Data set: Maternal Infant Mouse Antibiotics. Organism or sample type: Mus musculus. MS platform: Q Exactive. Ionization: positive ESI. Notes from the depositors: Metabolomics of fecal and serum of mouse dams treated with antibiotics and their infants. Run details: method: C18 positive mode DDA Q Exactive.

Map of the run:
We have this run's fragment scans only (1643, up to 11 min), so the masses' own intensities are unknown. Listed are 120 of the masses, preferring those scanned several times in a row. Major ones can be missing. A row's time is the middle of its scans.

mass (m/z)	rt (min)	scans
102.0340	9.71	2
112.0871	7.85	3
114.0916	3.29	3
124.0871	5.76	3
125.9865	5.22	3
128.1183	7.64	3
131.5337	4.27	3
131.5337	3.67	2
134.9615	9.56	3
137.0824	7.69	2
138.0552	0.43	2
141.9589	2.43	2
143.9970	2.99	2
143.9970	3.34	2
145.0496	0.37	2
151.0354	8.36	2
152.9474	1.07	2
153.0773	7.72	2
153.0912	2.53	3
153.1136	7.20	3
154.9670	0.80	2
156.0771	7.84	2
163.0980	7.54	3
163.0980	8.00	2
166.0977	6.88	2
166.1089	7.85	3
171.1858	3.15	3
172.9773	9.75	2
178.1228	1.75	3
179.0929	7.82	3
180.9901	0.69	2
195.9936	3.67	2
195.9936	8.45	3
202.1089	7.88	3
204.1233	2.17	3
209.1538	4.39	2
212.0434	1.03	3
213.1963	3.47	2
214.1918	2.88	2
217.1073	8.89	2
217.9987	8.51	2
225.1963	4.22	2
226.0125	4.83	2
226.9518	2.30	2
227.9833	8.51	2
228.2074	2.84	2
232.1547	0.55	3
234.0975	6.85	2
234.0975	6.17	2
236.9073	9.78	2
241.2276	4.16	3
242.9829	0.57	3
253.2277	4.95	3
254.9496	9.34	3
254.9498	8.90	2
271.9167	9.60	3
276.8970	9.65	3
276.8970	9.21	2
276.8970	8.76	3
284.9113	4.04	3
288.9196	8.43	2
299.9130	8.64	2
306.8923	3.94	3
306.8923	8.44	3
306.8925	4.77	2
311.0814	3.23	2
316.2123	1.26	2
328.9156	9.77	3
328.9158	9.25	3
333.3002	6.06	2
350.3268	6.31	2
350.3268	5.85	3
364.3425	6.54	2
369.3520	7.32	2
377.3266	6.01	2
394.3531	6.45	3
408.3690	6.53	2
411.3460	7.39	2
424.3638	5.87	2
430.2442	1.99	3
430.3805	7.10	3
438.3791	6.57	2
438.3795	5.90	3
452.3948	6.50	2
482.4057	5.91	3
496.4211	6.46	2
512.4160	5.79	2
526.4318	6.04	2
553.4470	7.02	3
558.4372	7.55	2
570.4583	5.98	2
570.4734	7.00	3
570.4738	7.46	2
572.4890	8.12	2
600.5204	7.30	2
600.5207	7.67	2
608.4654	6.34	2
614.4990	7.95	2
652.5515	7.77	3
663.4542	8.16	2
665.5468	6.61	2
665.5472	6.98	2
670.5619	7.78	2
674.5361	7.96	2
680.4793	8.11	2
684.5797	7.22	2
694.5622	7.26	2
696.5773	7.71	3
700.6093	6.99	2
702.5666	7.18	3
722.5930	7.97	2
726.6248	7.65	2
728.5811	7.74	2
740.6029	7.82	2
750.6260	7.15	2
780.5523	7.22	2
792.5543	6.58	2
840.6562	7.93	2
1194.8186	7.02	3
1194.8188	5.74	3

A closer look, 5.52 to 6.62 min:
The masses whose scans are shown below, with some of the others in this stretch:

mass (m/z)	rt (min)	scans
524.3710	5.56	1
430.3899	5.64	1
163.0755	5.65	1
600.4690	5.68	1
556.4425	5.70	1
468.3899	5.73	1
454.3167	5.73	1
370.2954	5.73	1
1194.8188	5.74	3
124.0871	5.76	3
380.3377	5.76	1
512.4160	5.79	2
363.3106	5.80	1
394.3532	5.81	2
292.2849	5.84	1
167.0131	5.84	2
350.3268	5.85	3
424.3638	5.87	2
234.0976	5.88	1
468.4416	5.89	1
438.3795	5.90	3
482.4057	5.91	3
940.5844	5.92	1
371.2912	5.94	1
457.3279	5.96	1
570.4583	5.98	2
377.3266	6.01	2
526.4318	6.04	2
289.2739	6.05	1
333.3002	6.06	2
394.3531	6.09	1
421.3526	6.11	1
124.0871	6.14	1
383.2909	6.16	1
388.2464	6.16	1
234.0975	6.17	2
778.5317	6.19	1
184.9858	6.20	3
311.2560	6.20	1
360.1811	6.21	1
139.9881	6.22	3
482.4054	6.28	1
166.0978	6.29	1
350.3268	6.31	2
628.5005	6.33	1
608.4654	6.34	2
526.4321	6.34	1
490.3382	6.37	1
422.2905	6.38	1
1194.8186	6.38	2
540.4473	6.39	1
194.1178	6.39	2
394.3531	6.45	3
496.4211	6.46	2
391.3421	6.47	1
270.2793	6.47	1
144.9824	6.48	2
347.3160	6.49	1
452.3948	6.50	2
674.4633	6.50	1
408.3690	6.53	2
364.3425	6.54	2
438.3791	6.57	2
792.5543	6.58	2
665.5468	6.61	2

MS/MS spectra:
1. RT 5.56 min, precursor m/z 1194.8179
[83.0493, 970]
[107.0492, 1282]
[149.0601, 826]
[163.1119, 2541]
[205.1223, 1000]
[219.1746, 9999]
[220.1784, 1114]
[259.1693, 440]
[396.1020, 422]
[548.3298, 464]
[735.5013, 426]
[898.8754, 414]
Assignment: Tentatively Antioxidant 1010, CC(C)(C)c1cc(CCC(=O)OCC(COC(=O)CCc2cc(C(C)(C)C)c(O)c(C(C)(C)C)c2)(COC(=O)CCc2cc(C(C)(C)C)c(O)c(C(C)(C)C)c2)COC(=O)CCc2cc(C(C)(C)C)c(O)c(C(C)(C)C)c2)cc(C(C)(C)C)c1O (C73H108O12, [M+NH4]+). Estimated probability 0.53.
Assigned peaks: 83.0493 C5H7O+; 107.0492 C7H7O+; 149.0601 C9H9O2+; 163.1119 C11H15O+; 205.1223 C13H17O2+; 219.1746 C15H23O+; 259.1693 C17H23O2+; 735.5013 C49H67O5+
Chance of each structure for C73H108O12 [M+NH4]+: 0.53 Antioxidant 1010, CC(C)(C)c1cc(CCC(=O)OCC(COC(=O)CCc2cc(C(C)(C)C)c(O)c(C(C)(C)C)c2)(COC(=O)CCc2cc(C(C)(C)C)c(O)c(C(C)(C)C)c2)COC(=O)CCc2cc(C(C)(C)C)c(O)c(C(C)(C)C)c2)cc(C(C)(C)C)c1O; 0.47 none of these

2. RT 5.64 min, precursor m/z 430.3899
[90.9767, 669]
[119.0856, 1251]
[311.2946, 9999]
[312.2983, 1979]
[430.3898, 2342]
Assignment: [M]+ of C25H52NO4; a weak lead is bis(2-hydroxyethyl)-methyl-(2-octadecanoyloxyethyl)azanium, CCCCCCCCCCCCCCCCCC(=O)OCC[N+](C)(CCO)CCO or something close to it. Estimated probability 0.58.
Assigned peaks: 119.0856 C9H11+; 311.2946 C20H39O2+; 430.3898 precursor

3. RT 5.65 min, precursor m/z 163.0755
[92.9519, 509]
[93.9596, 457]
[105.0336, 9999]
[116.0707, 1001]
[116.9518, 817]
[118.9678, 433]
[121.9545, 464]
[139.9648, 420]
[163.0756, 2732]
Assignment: The ion is C10H11O2+. May be an in-source fragment. Estimated probability 0.97.
Assigned peaks: 105.0336 C7H5O+; 163.0756 precursor

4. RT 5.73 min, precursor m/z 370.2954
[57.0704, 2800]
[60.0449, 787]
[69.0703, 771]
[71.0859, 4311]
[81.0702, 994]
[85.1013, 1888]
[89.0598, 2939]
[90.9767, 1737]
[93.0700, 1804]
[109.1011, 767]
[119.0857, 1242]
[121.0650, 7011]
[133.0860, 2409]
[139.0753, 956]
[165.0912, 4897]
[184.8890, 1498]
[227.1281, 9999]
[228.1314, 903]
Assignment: The ion is C21H40NO4+. Estimated probability 1.00. Likely class: Phenol ethers.
Assigned peaks: 57.0704 C4H9+; 69.0703 C5H9+; 71.0859 C5H11+; 81.0702 C6H9+; 85.1013 C6H13+; 93.0700 C7H9+; 109.1011 C8H13+; 119.0857 C9H11+; 121.0650 C8H9O+; 139.0753 C8H11O2+; 165.0912 C10H13O2+; 227.1281 C12H19O4+

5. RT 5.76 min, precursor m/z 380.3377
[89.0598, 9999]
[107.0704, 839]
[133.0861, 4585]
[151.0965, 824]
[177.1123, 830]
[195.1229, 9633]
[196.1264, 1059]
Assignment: [M+NH4]+ of C20H42O5; a weak lead is 3,6,9,12-Tetraoxatetracosan-1-ol, CCCCCCCCCCCCOCCOCCOCCOCCO or something close to it. Estimated probability 0.69. Likely class: Organooxygen compounds.
Assigned peaks: 107.0704 C4H11O3+; 151.0965 C6H15O4+; 195.1229 C8H19O5+

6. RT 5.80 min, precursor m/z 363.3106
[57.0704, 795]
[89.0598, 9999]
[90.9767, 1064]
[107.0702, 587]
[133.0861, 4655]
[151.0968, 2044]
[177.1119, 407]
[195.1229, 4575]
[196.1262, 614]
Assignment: Comes out with scan 5, and the two masses fit one molecule, C20H42O5, as [M+NH4]+ there and [M+H]+ here. So this ion is probably C20H43O5+.
Assigned peaks: 57.0704 C4H9+; 107.0702 C4H11O3+; 151.0968 C6H15O4+; 195.1229 C8H19O5+

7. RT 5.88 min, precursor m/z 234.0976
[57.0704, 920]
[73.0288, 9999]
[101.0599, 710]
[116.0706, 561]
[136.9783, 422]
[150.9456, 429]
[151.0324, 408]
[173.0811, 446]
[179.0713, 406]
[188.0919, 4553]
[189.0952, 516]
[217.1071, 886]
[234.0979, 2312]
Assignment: The ion is C9H16NO6+. Estimated probability 0.99. Likely class: Carboxylic acids and derivatives.
Assigned peaks: 57.0704 C4H9+; 73.0288 C3H5O2+; 101.0599 C5H9O2+; 116.0706 C5H10NO2+; 173.0811 C8H13O4+; 188.0919 C8H14NO4+; 234.0979 precursor
Chance of each structure for C9H15NO6 [M+H]+: 0.42 2-[bis(2-formyloxyethyl)amino]ethyl formate, O=COCCN(CCOC=O)CCOC=O; 0.05 3-[bis(2-formyloxyethyl)amino]propanoic acid, O=COCCN(CCOC=O)CCC(=O)O; 0.04 3-[bis(2-carboxyethyl)amino]propanoic acid, O=C(O)CCN(CCC(=O)O)CCC(=O)O; 0.49 none of these

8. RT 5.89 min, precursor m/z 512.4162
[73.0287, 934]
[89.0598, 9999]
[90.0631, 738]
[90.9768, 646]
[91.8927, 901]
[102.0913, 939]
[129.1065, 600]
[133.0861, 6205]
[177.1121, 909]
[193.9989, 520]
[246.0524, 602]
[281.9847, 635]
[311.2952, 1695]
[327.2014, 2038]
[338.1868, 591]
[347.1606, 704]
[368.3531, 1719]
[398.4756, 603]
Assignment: Likely formula C26H54O8 ([M+NH4]+, ion C26H58NO8+). Estimated probability 0.91. Likely class: Organooxygen compounds.
Assigned peaks: 73.0287 C3H5O2+; 89.0598 C4H9O2+; 133.0861 C6H13O3+; 177.1121 C8H17O4+; 327.2014 C14H31O8+; 368.3531 C23H46NO2+

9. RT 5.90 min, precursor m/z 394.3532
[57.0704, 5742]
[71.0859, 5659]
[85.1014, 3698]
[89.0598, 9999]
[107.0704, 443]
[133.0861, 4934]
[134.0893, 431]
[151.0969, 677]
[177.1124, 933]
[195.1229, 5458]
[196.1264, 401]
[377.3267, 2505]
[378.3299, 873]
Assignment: Likely formula C21H44O5 ([M+NH4]+, ion C21H48NO5+). Estimated probability 0.99. Likely class: Organooxygen compounds.
Assigned peaks: 57.0704 C4H9+; 71.0859 C5H11+; 85.1014 C6H13+; 107.0704 C4H11O3+; 151.0969 C6H15O4+; 195.1229 C8H19O5+; 377.3267 C21H45O5+

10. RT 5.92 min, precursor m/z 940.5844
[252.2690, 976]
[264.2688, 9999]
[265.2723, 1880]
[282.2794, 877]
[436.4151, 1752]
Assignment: Likely formula C46H85NO18 ([M+H]+, ion C46H86NO18+). Estimated probability 0.96. Likely class: Sphingolipids.
Assigned peaks: 252.2690 C17H34N+; 264.2688 C18H34N+; 282.2794 C18H36NO+; 436.4151 C28H54NO2+

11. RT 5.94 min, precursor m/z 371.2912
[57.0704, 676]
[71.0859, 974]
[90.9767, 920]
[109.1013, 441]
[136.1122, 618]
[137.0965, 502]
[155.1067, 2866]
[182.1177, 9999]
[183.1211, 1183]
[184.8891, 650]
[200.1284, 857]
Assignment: Tentative composition C20H39N2O4+. Estimated probability 0.88.
Assigned peaks: 57.0704 C4H9+; 71.0859 C5H11+; 109.1013 C8H13+; 136.1122 C9H14N+; 137.0965 C9H13O+; 155.1067 C9H15O2+; 182.1177 C10H16NO2+; 200.1284 C10H18NO3+

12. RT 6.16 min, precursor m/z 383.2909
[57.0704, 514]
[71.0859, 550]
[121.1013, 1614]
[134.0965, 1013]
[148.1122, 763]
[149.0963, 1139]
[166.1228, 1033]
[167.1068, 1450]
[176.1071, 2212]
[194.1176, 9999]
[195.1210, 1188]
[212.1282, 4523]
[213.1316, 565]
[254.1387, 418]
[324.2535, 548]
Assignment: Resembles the [M+NH4]+ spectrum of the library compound (CC(=O)OCCc1ccc(OCC(O)CNC(C)(C)C)cc1, m/z 327.2278); the precursor differs by +C4H8. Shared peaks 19, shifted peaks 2. Formula C21H35NO4, [M+NH4]+. The formula is firmer than the structure.
Assigned peaks: 57.0704 C4H9+; 121.1013 C9H13+; 134.0965 C9H12N+; 148.1122 C10H14N+; 149.0963 C10H13O+; 166.1228 C10H16NO+; 167.1068 C10H15O2+; 176.1071 C11H14NO+; 194.1176 C11H16NO2+; 212.1282 C11H18NO3+; 324.2535 C19H34NO3+

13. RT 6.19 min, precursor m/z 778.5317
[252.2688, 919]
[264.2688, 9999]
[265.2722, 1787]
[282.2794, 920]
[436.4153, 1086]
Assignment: Tentatively the lipid Hex2Cer 28:1;O2 (C40H75NO13, [M+H]+). Estimated probability 0.53.
Assigned peaks: 252.2688 C17H34N+; 264.2688 C18H34N+; 282.2794 C18H36NO+; 436.4153 C28H54NO2+

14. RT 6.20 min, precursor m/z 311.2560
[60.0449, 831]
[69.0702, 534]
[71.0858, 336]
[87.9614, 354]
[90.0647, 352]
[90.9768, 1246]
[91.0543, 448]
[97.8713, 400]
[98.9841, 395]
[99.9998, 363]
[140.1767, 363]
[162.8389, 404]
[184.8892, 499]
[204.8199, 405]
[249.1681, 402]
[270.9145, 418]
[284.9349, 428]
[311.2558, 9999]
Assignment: The ion is C17H36NaO3+. This ion alone may not settle the call.

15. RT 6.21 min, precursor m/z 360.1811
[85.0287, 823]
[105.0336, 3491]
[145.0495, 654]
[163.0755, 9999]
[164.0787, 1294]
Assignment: Tentatively Di(propylene glycol) dibenzoate, CC(COCC(C)OC(=O)c1ccccc1)OC(=O)c1ccccc1 (C20H22O5, [M+NH4]+). Estimated probability 0.61. Likely class: Benzene and substituted derivatives.
Assigned peaks: 85.0287 C4H5O2+; 105.0336 C7H5O+; 145.0495 C6H9O4+; 163.0755 C10H11O2+
Chance of each structure for C20H22O5 [M+NH4]+: 0.61 Di(propylene glycol) dibenzoate, CC(COCC(C)OC(=O)c1ccccc1)OC(=O)c1ccccc1; 0.14 2-(2-benzoyloxypropoxy)propyl benzoate, CC(COC(=O)c1ccccc1)OCC(C)OC(=O)c1ccccc1; 0.06 2-(1-benzoyloxypropan-2-yloxy)propyl benzoate, CC(COC(=O)c1ccccc1)OC(C)COC(=O)c1ccccc1; 0.04 3-(3-benzoyloxypropoxy)propyl benzoate, O=C(OCCCOCCCOC(=O)c1ccccc1)c1ccccc1; 0.15 none of these

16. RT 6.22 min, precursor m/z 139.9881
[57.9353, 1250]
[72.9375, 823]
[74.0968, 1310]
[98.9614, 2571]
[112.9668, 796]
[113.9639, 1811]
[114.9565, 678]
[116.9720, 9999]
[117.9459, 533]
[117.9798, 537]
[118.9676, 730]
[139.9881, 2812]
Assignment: Reads as inorganic or metal-containing ion. Estimated probability 0.80.

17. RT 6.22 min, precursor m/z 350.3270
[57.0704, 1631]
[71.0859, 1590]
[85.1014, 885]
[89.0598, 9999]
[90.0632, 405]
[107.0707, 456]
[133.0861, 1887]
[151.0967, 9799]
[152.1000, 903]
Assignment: [M+NH4]+ of C19H40O4; a weak lead is 2-[2-(2-tridecoxyethoxy)ethoxy]ethanol, CCCCCCCCCCCCCOCCOCCOCCO or something close to it. Estimated probability 0.58. Likely class: Organooxygen compounds.
Assigned peaks: 57.0704 C4H9+; 71.0859 C5H11+; 85.1014 C6H13+; 107.0707 C4H11O3+; 151.0967 C6H15O4+

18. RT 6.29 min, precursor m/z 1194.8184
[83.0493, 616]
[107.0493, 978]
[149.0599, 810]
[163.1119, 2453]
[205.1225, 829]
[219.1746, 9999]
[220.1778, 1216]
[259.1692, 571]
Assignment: Tentatively Antioxidant 1010, CC(C)(C)c1cc(CCC(=O)OCC(COC(=O)CCc2cc(C(C)(C)C)c(O)c(C(C)(C)C)c2)(COC(=O)CCc2cc(C(C)(C)C)c(O)c(C(C)(C)C)c2)COC(=O)CCc2cc(C(C)(C)C)c(O)c(C(C)(C)C)c2)cc(C(C)(C)C)c1O (C73H108O12, [M+NH4]+). Estimated probability 0.56.
Assigned peaks: 83.0493 C5H7O+; 107.0493 C7H7O+; 149.0599 C9H9O2+; 163.1119 C11H15O+; 205.1225 C13H17O2+; 219.1746 C15H23O+; 259.1692 C17H23O2+
Chance of each structure for C73H108O12 [M+NH4]+: 0.56 Antioxidant 1010, CC(C)(C)c1cc(CCC(=O)OCC(COC(=O)CCc2cc(C(C)(C)C)c(O)c(C(C)(C)C)c2)(COC(=O)CCc2cc(C(C)(C)C)c(O)c(C(C)(C)C)c2)COC(=O)CCc2cc(C(C)(C)C)c(O)c(C(C)(C)C)c2)cc(C(C)(C)C)c1O; 0.44 none of these

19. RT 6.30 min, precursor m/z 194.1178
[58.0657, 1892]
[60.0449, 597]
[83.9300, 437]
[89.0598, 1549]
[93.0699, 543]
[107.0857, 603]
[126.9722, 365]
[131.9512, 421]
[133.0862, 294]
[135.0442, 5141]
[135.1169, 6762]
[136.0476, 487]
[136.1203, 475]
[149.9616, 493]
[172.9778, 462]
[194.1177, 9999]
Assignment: Tentative composition C11H16NO2+. Estimated probability 0.80.
Assigned peaks: 58.0657 C3H8N+; 60.0449 C2H6NO+; 93.0699 C7H9+; 107.0857 C8H11+; 135.0442 C8H7O2+; 135.1169 C10H15+; 194.1177 precursor

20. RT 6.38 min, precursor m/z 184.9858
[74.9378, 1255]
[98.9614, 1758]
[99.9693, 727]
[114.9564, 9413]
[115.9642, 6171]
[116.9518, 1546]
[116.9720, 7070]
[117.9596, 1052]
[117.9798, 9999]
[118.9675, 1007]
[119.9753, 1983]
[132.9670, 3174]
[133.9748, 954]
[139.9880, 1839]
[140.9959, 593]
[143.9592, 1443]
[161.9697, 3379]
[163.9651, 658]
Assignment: Reads as inorganic or metal-containing ion. Estimated probability 0.80.

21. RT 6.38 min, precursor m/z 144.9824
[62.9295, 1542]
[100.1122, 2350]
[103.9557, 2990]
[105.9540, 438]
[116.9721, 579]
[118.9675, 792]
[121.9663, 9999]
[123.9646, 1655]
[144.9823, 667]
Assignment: Reads as inorganic or metal-containing ion. Estimated probability 0.80.

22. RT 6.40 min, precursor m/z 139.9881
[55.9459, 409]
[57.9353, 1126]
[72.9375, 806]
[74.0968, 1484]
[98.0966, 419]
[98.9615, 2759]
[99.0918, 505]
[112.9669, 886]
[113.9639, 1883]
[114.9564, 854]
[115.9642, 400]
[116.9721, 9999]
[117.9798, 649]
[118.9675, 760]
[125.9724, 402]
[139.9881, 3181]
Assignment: Reads as inorganic or metal-containing ion. Estimated probability 0.80.

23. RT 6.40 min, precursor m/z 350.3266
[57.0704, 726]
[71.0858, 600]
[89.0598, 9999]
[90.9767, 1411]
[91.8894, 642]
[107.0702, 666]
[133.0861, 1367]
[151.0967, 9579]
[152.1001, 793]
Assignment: [M+NH4]+ of C19H40O4; a weak lead is 2-[2-(2-tridecoxyethoxy)ethoxy]ethanol, CCCCCCCCCCCCCOCCOCCOCCO or something close to it. Estimated probability 0.50. Likely class: Organooxygen compounds.
Assigned peaks: 57.0704 C4H9+; 71.0858 C5H11+; 107.0702 C4H11O3+; 151.0967 C6H15O4+

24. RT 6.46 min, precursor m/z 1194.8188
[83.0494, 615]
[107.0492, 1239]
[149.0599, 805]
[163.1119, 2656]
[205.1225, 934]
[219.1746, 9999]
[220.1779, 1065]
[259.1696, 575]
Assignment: Tentatively Antioxidant 1010, CC(C)(C)c1cc(CCC(=O)OCC(COC(=O)CCc2cc(C(C)(C)C)c(O)c(C(C)(C)C)c2)(COC(=O)CCc2cc(C(C)(C)C)c(O)c(C(C)(C)C)c2)COC(=O)CCc2cc(C(C)(C)C)c(O)c(C(C)(C)C)c2)cc(C(C)(C)C)c1O (C73H108O12, [M+NH4]+). Estimated probability 0.56.
Assigned peaks: 83.0494 C5H7O+; 107.0492 C7H7O+; 149.0599 C9H9O2+; 163.1119 C11H15O+; 205.1225 C13H17O2+; 219.1746 C15H23O+; 259.1696 C17H23O2+
Chance of each structure for C73H108O12 [M+NH4]+: 0.56 Antioxidant 1010, CC(C)(C)c1cc(CCC(=O)OCC(COC(=O)CCc2cc(C(C)(C)C)c(O)c(C(C)(C)C)c2)(COC(=O)CCc2cc(C(C)(C)C)c(O)c(C(C)(C)C)c2)COC(=O)CCc2cc(C(C)(C)C)c(O)c(C(C)(C)C)c2)cc(C(C)(C)C)c1O; 0.44 none of these

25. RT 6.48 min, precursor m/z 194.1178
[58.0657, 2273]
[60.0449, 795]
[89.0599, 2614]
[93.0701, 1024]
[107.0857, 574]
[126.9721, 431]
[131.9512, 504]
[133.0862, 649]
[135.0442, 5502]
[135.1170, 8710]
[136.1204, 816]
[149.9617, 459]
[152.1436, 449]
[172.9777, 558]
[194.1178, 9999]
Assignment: Tentative composition C11H16NO2+. Estimated probability 0.80.
Assigned peaks: 58.0657 C3H8N+; 60.0449 C2H6NO+; 93.0701 C7H9+; 107.0857 C8H11+; 135.0442 C8H7O2+; 135.1170 C10H15+; 194.1178 precursor

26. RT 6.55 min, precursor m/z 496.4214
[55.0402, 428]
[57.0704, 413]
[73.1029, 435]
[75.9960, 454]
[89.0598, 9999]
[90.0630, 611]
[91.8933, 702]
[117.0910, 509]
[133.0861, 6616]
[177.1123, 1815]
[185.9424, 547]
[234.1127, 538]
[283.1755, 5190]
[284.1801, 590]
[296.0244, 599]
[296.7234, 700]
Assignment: Likely formula C26H54O7 ([M+NH4]+, ion C26H58NO7+). Estimated probability 0.89.
Assigned peaks: 57.0704 C4H9+; 117.0910 C6H13O2+; 283.1755 C12H27O7+

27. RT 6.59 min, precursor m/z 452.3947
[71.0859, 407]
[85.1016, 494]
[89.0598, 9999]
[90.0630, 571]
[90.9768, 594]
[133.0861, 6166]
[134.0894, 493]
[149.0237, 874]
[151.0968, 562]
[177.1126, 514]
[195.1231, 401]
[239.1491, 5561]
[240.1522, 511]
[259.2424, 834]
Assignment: Likely CCCCCCCCCCCCCCOCCOCCOCCOCCOCCO or a close isomer (C24H50O6, [M+NH4]+). Estimated probability 0.73. Likely class: Organooxygen compounds.
Assigned peaks: 71.0859 C5H11+; 85.1016 C6H13+; 151.0968 C6H15O4+; 195.1231 C8H19O5+; 239.1491 C10H23O6+

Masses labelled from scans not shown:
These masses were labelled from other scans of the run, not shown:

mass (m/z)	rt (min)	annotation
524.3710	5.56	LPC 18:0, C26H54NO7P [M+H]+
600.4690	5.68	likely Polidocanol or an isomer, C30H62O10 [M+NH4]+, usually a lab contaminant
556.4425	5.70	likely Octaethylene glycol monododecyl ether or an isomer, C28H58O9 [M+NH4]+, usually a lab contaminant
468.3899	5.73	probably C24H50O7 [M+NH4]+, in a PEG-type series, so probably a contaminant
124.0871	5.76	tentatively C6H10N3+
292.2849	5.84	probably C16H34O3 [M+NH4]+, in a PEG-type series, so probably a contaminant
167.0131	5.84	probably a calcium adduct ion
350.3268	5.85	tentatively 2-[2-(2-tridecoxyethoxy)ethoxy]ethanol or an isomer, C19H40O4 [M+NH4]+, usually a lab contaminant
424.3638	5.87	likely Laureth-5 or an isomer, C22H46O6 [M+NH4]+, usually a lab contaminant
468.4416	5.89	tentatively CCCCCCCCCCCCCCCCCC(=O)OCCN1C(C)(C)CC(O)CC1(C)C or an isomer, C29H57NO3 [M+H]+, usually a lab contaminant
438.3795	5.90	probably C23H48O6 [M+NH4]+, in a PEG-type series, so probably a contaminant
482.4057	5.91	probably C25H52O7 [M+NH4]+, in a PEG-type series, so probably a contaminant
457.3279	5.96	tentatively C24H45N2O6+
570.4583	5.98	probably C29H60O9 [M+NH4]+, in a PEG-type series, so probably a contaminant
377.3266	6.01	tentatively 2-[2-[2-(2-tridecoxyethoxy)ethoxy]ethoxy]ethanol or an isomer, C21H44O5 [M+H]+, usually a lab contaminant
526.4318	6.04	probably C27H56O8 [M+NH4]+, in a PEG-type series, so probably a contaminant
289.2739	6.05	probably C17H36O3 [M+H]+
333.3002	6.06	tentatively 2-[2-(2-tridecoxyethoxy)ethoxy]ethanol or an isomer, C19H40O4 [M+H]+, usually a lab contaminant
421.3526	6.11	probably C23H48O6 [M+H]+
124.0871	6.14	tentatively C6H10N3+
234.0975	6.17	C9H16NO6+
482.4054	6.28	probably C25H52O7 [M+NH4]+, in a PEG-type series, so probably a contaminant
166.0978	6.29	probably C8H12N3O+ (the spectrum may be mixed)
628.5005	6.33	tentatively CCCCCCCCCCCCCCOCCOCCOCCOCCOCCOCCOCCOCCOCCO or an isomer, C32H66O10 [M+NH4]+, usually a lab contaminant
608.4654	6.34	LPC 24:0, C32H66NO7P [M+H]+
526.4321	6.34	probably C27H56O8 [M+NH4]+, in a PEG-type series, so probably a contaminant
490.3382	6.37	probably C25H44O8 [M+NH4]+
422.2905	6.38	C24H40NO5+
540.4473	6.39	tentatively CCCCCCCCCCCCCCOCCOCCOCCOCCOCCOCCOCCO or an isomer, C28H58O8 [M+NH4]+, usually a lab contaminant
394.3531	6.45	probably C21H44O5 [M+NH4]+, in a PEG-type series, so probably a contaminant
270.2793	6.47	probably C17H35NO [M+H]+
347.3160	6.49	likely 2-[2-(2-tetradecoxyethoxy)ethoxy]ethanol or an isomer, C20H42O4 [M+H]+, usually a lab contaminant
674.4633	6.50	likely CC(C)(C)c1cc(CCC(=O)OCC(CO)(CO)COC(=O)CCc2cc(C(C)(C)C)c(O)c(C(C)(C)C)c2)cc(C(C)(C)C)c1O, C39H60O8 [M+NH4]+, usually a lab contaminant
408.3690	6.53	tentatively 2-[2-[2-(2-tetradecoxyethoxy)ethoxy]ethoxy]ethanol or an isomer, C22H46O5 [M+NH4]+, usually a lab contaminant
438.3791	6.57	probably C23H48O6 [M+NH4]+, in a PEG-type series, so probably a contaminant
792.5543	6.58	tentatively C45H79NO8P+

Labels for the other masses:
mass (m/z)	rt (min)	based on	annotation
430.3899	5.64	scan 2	tentatively bis(2-hydroxyethyl)-methyl-(2-octadecanoyloxyethyl)azanium or an isomer, C25H52NO4 [M]+, usually a lab contaminant
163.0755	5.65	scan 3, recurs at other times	C10H11O2+ (perhaps background, or a peak's tail)
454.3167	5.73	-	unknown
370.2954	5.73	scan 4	C21H40NO4+
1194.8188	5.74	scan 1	tentatively Antioxidant 1010, C73H108O12 [M+NH4]+, usually a lab contaminant
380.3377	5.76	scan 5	tentatively 3,6,9,12-Tetraoxatetracosan-1-ol or an isomer, C20H42O5 [M+NH4]+, usually a lab contaminant
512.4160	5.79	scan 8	probably C26H54O8 [M+NH4]+, in a PEG-type series, so probably a contaminant
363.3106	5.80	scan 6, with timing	probably [M+H]+ of the molecule that gives 380.3377 (tentatively 3,6,9,12-Tetraoxatetracosan-1-ol or an isomer), usually a lab contaminant
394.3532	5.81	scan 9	probably C21H44O5 [M+NH4]+, in a PEG-type series, so probably a contaminant
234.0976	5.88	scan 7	C9H16NO6+
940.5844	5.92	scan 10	probably C46H85NO18 [M+H]+
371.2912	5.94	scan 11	tentatively C20H39N2O4+
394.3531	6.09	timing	probably [M+NH4]+ of the molecule that gives 377.3266 (C21H44O5), usually a lab contaminant
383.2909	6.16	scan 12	probably C21H35NO4 [M+NH4]+
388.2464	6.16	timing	probably [M+Na]+ of the molecule that gives 383.2909 (C21H35NO4)
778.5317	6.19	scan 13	tentatively Hex2Cer 28:1;O2, C40H75NO13 [M+H]+
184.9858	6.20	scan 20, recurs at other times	probably an inorganic or metal-containing ion (perhaps background, or a peak's tail)
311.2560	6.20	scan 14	probably C17H36NaO3+
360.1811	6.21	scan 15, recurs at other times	tentatively Di(propylene glycol) dibenzoate, C20H22O5 [M+NH4]+, usually a lab contaminant (perhaps background, or a peak's tail)
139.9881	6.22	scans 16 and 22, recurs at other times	probably an inorganic or metal-containing ion (perhaps background, or a peak's tail)
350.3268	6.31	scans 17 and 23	tentatively 2-[2-(2-tridecoxyethoxy)ethoxy]ethanol or an isomer, C19H40O4 [M+NH4]+, usually a lab contaminant
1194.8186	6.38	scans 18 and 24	tentatively Antioxidant 1010, C73H108O12 [M+NH4]+, usually a lab contaminant
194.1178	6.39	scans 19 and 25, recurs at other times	tentatively C11H16NO2+ (perhaps background, or a peak's tail)
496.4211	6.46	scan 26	probably C26H54O7 [M+NH4]+, in a PEG-type series, so probably a contaminant
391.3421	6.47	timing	probably [M+H]+ of the molecule that gives 408.3690 (C22H46O5), usually a lab contaminant
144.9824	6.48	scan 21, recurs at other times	probably an inorganic or metal-containing ion (perhaps background, or a peak's tail)
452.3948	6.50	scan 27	likely CCCCCCCCCCCCCCOCCOCCOCCOCCOCCO or an isomer, C24H50O6 [M+NH4]+, usually a lab contaminant
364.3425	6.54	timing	probably [M+NH4]+ of the molecule that gives 347.3160 (likely 2-[2-(2-tetradecoxyethoxy)ethoxy]ethanol or an isomer), usually a lab contaminant
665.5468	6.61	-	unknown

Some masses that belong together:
- At 5.76 min, 2 masses probably come from one molecule, tentatively 3,6,9,12-Tetraoxatetracosan-1-ol or an isomer (C20H42O5), usually a lab contaminant: 380.3377 [M+NH4]+ and 363.3106 [M+H]+.
- At 6.01 min, 2 masses probably come from one molecule, tentatively 2-[2-[2-(2-tridecoxyethoxy)ethoxy]ethoxy]ethanol or an isomer (C21H44O5), usually a lab contaminant: 377.3266 [M+H]+ and 394.3531 [M+NH4]+.
- At 6.16 min, 2 masses probably come from one molecule, C21H35NO4: 383.2909 [M+NH4]+ and 388.2464 [M+Na]+.
- At 6.49 min, 2 masses probably come from one molecule, likely 2-[2-(2-tetradecoxyethoxy)ethoxy]ethanol or an isomer (C20H42O4), usually a lab contaminant: 347.3160 [M+H]+ and 364.3425 [M+NH4]+.
- At 6.53 min, 2 masses probably come from one molecule, tentatively 2-[2-[2-(2-tetradecoxyethoxy)ethoxy]ethoxy]ethanol or an isomer (C22H46O5), usually a lab contaminant: 408.3690 [M+NH4]+ and 391.3421 [M+H]+.